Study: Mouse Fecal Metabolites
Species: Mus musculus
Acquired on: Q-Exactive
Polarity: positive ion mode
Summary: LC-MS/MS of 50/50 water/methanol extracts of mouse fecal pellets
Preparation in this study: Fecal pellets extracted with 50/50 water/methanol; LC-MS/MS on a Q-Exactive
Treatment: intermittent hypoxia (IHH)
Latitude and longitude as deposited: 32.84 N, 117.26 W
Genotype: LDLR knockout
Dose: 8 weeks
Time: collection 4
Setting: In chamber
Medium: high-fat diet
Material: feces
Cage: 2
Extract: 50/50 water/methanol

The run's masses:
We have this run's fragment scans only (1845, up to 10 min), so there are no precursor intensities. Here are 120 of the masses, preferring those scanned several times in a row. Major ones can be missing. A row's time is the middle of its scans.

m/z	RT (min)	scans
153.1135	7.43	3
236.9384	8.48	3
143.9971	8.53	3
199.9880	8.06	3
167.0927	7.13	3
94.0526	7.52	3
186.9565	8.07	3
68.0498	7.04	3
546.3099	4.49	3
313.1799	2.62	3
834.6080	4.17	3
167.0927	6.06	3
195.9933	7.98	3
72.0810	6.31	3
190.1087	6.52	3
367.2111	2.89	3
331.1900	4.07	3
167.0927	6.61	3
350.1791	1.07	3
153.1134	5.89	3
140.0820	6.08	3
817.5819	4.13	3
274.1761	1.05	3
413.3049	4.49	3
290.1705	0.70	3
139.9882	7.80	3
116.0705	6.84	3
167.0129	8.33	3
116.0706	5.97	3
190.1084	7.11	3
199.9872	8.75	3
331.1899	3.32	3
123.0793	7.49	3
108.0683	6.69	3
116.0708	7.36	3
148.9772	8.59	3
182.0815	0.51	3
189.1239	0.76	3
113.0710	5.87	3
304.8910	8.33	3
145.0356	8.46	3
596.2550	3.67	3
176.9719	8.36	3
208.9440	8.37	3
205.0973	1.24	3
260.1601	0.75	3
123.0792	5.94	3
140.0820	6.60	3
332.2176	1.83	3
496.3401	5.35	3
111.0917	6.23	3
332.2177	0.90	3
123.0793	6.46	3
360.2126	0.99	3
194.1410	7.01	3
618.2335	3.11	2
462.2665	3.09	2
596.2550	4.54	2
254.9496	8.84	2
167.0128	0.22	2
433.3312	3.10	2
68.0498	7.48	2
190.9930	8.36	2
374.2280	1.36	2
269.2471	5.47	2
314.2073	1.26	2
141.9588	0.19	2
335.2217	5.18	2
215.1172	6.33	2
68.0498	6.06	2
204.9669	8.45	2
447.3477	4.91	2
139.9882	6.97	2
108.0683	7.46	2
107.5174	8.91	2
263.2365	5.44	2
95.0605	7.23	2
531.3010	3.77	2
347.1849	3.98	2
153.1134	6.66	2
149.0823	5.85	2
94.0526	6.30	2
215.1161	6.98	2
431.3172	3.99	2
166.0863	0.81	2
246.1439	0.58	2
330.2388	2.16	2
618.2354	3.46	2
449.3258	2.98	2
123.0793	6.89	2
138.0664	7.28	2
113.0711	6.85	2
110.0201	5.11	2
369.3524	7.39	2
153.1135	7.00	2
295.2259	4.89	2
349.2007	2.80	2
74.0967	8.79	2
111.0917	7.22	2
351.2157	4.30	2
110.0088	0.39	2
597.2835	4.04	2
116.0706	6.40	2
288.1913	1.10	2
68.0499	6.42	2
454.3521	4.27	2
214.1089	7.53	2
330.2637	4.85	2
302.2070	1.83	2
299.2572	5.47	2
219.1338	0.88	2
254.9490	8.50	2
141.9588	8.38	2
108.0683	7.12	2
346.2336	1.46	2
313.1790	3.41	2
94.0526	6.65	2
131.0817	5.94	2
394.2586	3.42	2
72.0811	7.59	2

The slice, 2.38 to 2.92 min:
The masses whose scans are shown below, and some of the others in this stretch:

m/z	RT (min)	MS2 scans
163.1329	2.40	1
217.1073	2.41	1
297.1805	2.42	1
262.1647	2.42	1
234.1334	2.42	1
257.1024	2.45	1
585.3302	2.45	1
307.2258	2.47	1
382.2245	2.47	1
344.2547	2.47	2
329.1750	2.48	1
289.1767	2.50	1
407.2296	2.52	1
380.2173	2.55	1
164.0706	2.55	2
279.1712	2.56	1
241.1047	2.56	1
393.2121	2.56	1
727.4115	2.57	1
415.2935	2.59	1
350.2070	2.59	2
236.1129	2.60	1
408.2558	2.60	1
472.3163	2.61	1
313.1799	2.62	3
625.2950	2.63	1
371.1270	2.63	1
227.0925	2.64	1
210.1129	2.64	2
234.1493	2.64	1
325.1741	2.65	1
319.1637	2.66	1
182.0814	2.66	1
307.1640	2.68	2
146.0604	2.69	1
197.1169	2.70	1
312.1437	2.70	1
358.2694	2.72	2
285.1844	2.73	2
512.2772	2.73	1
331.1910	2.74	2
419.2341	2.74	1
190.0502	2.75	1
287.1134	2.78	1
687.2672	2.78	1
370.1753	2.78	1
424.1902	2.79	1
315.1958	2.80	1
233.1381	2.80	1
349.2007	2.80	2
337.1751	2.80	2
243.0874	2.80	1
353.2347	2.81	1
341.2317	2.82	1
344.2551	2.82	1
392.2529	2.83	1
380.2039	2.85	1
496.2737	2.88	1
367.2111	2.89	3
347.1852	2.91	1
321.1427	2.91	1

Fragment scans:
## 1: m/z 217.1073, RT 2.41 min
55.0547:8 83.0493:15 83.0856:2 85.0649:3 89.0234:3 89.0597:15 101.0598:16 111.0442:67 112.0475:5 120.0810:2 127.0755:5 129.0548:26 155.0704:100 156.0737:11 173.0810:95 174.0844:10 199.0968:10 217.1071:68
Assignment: Composition C10H17O5+; not identified further. (p = 0.99)

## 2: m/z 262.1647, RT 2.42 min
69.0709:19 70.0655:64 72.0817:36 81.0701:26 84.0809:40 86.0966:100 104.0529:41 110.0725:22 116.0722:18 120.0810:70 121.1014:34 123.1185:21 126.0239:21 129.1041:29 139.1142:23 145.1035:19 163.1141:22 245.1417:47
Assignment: Composition C12H24NO5+; not identified further. (p = 0.96)

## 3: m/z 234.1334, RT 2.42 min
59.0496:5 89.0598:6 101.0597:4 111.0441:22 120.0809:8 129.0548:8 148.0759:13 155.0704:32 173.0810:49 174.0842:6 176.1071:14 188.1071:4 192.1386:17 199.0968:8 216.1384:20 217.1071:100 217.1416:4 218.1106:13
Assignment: Peaks explained: 217.1071 C10H17O5+, 199.0968 C10H15O4+, 173.0810 C8H13O4+, 155.0704 C8H11O3+, 129.0548 C6H9O3+, 111.0441 C6H7O2+. Composition C10H20NO5+; not identified further. (p = 1.00)

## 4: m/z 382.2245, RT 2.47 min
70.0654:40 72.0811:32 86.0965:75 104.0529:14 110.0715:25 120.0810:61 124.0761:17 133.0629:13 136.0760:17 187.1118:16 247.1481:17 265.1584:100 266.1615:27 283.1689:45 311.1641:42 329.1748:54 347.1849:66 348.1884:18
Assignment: Composition C20H32NO6+; not identified further. (p = 0.91)

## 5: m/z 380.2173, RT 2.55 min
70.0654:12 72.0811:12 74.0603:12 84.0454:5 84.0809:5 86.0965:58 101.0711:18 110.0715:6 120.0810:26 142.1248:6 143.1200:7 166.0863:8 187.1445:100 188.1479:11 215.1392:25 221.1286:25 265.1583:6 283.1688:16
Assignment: C19H30N3O5+; most likely C19H29N3O5 as [M+H]+. No structure assigned. (p = 0.95).
Possible structures for C19H29N3O5 [M+H]+ (probability): Thr-Ile-Phe, CCC(C)C(NC(=O)C(N)C(C)O)C(=O)NC(Cc1ccccc1)C(=O)O 0.44; Thr-Leu-Phe, CC(C)CC(NC(=O)C(N)C(C)O)C(=O)NC(Cc1ccccc1)C(=O)O 0.07; other 0.49

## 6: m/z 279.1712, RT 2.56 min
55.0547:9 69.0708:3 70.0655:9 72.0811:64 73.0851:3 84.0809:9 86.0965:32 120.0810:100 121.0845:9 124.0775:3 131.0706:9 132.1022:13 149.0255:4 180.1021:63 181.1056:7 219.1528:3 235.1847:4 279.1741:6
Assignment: C15H23N2O3+; most likely C15H22N2O3 as [M+H]+. No structure assigned. (p = 0.83)

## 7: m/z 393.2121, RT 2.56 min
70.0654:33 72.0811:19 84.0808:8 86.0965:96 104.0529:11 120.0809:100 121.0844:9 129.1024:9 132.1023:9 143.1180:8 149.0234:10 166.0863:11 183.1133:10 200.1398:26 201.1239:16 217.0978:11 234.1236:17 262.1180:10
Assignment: Assigned product ions: 234.1236 C12H16N3O2+, 200.1398 C9H18N3O2+, 120.0809 C8H10N+, 86.0965 C5H12N+, 72.0811 C4H10N+, 70.0654 C4H8N+. C19H29N4O5+; most likely C19H28N4O5 as [M+H]+. No structure assigned. (p = 0.98)

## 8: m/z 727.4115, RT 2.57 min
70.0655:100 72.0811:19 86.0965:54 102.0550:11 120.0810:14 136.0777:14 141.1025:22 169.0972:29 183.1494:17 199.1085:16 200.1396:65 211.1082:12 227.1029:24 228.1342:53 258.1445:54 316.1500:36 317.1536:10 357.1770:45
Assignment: By mass alone: 120.0810 C8H10N+, 102.0550 C4H8NO2+, 86.0965 C5H12N+, 72.0811 C4H10N+, 70.0655 C4H8N+.

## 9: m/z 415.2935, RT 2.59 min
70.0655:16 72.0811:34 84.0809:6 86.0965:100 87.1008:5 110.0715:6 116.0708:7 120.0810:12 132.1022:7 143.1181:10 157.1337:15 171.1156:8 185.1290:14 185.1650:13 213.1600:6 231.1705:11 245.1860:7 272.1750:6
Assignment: Peaks explained: 86.0965 C5H12N+, 72.0811 C4H10N+, 70.0655 C4H8N+. C20H39N4O5+; most likely C20H38N4O5 as [M+H]+. No structure assigned. (p = 0.96)

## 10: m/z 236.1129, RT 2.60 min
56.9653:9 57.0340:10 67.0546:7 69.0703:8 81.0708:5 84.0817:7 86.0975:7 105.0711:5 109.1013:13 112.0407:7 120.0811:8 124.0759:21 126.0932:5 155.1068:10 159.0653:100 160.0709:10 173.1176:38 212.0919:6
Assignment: Composition C9H18NO6+; not identified further. (p = 0.97)

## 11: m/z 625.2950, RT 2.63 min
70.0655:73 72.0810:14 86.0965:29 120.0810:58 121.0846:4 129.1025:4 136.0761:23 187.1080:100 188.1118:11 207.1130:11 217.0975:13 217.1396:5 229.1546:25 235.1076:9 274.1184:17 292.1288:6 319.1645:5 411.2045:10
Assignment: C31H41N6O8+; most likely C31H40N6O8 as [M+H]+. No structure assigned. (p = 0.98). Class: Polypeptides.
Possible structures for C31H40N6O8 [M+H]+ (probability): CC(NC(=O)C1CCCN1C(=O)C(Cc1ccccc1)NC(=O)CNC(=O)C(CO)NC(=O)C(N)Cc1ccccc1)C(=O)O (in silico) 0.21; other 0.79

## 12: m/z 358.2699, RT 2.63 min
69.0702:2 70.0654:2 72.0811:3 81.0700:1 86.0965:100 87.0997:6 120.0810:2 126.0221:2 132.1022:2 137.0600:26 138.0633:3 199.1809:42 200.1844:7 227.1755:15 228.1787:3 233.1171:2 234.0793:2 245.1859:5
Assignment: Assigned ions: 199.1809 C11H23N2O+, 137.0600 C8H9O2+, 86.0965 C5H12N+. C18H36N3O4+; most likely C18H35N3O4 as [M+H]+. No structure assigned. (p = 0.97).
Possible structures for C18H35N3O4 [M+H]+ (probability): Leu-leu-leu, CC(C)CC(N)C(=O)NC(CC(C)C)C(=O)NC(CC(C)C)C(=O)O 0.15; Ile-Ile-Ile, CCC(C)C(N)C(=O)NC(C(=O)NC(C(=O)O)C(C)CC)C(C)CC 0.04; other 0.81

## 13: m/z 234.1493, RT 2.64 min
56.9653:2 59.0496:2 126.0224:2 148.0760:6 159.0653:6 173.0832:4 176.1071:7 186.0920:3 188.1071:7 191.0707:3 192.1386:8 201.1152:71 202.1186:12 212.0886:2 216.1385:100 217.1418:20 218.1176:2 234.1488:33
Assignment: Composition C14H20NO2+; not identified further. (p = 1.00)

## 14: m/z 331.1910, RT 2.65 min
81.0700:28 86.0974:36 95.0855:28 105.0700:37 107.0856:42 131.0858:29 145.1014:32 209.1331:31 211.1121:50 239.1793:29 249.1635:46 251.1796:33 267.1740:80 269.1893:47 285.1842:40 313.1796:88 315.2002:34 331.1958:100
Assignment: Losses from the precursor: H2O to 313.1796, CH2O2 + H2O to 267.1740. By mass alone: 145.1014 C11H13+, 131.0858 C10H11+, 107.0856 C8H11+, 105.0700 C8H9+, 86.0974 C5H12N+.

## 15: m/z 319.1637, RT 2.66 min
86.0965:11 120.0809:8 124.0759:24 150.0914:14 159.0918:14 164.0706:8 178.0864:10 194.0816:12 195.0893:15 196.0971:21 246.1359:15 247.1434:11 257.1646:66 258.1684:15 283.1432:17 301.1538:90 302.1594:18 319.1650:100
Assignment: C17H23N2O4+; most likely C17H22N2O4 as [M+H]+. No structure assigned. (p = 0.93)

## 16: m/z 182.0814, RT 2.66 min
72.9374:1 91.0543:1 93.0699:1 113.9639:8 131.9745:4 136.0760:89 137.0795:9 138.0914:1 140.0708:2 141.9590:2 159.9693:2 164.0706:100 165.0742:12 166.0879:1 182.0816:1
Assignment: C9H12NO3+; most likely C9H11NO3 as [M+H]+. No structure assigned. (p = 0.90)

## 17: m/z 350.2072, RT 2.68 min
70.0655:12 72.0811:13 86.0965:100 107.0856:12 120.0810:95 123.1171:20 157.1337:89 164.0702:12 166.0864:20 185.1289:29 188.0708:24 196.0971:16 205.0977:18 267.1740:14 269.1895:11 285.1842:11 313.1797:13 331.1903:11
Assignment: C18H28N3O4+; most likely C18H27N3O4 as [M+H]+. No structure assigned. (p = 0.93). Class: Polypeptides.
Possible structures for C18H27N3O4 [M+H]+ (probability): Ala-Ile-Phe, CCC(C)C(NC(=O)C(C)N)C(=O)NC(Cc1ccccc1)C(=O)O 0.08; Leu-Ala-Phe, CC(C)CC(N)C(=O)NC(C)C(=O)NC(Cc1ccccc1)C(=O)O 0.05; other 0.87

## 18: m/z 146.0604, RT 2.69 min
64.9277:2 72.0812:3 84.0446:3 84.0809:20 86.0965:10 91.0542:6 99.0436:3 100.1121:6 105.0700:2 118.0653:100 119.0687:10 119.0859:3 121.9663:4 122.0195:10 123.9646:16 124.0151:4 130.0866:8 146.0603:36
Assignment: Composition C9H8NO+; not identified further. (p = 1.00)

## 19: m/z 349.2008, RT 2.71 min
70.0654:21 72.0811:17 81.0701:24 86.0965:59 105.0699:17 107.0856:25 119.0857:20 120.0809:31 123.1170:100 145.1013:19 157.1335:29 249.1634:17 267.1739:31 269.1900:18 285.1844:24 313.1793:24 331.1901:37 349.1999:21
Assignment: Losses from the precursor: H2O to 331.1901, 2 H2O to 313.1793, CH2O2 + H2O to 285.1844. By mass alone: 123.1170 C9H15+, 120.0809 C8H10N+, 107.0856 C8H11+, 86.0965 C5H12N+, 81.0701 C6H9+. Candidate ion formulas, none certain: C21H25N4O+ 0.49.

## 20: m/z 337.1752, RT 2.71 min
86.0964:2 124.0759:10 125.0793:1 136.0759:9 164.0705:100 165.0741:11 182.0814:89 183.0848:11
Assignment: C17H25N2O5+; most likely C17H24N2O5 as [M+H]+. No structure assigned. This scan alone may not settle the call. (p = 0.80)

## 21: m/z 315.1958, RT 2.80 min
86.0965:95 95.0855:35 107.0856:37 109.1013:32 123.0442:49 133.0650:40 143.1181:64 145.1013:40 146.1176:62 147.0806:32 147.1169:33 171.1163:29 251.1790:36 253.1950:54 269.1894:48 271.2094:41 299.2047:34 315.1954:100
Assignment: Losses from the precursor: CH2O2 to 269.1894, CH2O2 + H2O to 251.1790. By mass alone: 147.1169 C11H15+, 145.1013 C11H13+, 107.0856 C8H11+, 95.0855 C7H11+, 86.0965 C5H12N+.

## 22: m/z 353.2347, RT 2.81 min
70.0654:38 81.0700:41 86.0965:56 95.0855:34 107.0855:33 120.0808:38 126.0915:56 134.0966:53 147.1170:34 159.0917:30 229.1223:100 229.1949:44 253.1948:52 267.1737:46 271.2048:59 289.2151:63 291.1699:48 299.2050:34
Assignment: By mass alone: 134.0966 C9H12N+, 120.0808 C8H10N+, 86.0965 C5H12N+, 81.0700 C6H9+, 70.0654 C4H8N+.

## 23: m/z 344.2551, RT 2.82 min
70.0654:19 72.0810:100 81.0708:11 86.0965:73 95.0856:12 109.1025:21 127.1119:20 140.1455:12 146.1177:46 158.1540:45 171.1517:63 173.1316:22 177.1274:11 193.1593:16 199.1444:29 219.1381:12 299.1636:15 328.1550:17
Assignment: C17H34N3O4+; most likely C17H33N3O4 as [M+H]+. No structure assigned. This scan alone may not settle the call. (p = 0.76)

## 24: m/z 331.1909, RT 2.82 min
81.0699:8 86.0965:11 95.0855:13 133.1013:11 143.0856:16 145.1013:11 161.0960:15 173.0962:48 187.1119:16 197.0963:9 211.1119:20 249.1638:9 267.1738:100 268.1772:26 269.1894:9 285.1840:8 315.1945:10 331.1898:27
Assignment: Losses from the precursor: CH2O2 + H2O to 267.1738. By mass alone: 145.1013 C11H13+, 143.0856 C11H11+, 133.1013 C10H13+, 95.0855 C7H11+, 86.0965 C5H12N+.

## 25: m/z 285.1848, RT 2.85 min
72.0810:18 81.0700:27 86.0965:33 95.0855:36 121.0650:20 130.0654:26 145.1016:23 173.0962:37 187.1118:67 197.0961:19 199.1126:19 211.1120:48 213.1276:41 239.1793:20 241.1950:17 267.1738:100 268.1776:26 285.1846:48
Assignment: Losses from the precursor: H2O to 267.1738, CO2 to 241.1950, CH2O2 to 239.1793. By mass alone: 145.1016 C11H13+, 95.0855 C7H11+, 86.0965 C5H12N+, 81.0700 C6H9+, 72.0810 C4H10N+.

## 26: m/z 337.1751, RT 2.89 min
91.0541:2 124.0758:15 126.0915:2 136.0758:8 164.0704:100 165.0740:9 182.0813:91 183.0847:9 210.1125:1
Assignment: Tentative composition C17H25N2O5+. Another ion of the same compound would help confirm this. (p = 0.59)

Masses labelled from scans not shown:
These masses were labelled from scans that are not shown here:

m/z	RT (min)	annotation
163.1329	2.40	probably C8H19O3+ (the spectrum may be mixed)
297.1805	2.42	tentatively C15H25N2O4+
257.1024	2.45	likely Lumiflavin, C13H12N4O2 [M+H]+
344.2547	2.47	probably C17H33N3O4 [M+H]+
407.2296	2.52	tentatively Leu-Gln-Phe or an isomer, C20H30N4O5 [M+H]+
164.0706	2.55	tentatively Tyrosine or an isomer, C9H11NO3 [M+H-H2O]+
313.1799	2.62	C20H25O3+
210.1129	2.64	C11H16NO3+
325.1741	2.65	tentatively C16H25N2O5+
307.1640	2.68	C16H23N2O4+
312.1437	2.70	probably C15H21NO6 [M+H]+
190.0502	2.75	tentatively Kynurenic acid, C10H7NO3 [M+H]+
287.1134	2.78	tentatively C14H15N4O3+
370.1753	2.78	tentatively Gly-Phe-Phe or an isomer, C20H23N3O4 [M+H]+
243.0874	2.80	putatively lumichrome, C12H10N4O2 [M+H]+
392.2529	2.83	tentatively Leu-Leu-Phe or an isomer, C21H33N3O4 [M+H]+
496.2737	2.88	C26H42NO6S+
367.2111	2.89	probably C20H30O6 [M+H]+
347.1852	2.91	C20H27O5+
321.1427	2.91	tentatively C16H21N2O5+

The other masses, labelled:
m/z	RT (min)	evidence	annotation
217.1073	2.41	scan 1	C10H17O5+
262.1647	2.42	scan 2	C12H24NO5+
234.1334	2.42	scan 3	C10H20NO5+
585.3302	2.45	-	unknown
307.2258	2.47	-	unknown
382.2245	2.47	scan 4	C20H32NO6+
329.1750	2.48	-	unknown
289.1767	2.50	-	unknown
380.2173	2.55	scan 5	probably C19H29N3O5 [M+H]+
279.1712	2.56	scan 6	probably C15H22N2O3 [M+H]+
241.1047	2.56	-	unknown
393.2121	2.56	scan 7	probably C19H28N4O5 [M+H]+
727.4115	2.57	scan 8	unknown
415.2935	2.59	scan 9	probably C20H38N4O5 [M+H]+
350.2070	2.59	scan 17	probably C18H27N3O4 [M+H]+
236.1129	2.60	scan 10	C9H18NO6+
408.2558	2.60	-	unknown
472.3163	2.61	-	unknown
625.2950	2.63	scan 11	probably C31H40N6O8 [M+H]+
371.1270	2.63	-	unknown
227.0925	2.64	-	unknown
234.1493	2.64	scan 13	C14H20NO2+
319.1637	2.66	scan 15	probably C17H22N2O4 [M+H]+
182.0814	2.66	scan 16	probably C9H11NO3 [M+H]+
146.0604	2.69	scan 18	C9H8NO+
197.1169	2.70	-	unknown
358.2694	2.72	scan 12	probably C18H35N3O4 [M+H]+
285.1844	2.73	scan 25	unknown
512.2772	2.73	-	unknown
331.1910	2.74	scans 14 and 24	unknown
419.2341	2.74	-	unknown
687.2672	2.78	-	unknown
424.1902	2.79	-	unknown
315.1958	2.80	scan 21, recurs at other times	unknown (perhaps background, or a peak's tail)
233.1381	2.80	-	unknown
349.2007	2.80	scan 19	unknown
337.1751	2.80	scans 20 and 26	probably C17H24N2O5 [M+H]+
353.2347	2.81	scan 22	unknown
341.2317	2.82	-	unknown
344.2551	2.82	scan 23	probably C17H33N3O4 [M+H]+
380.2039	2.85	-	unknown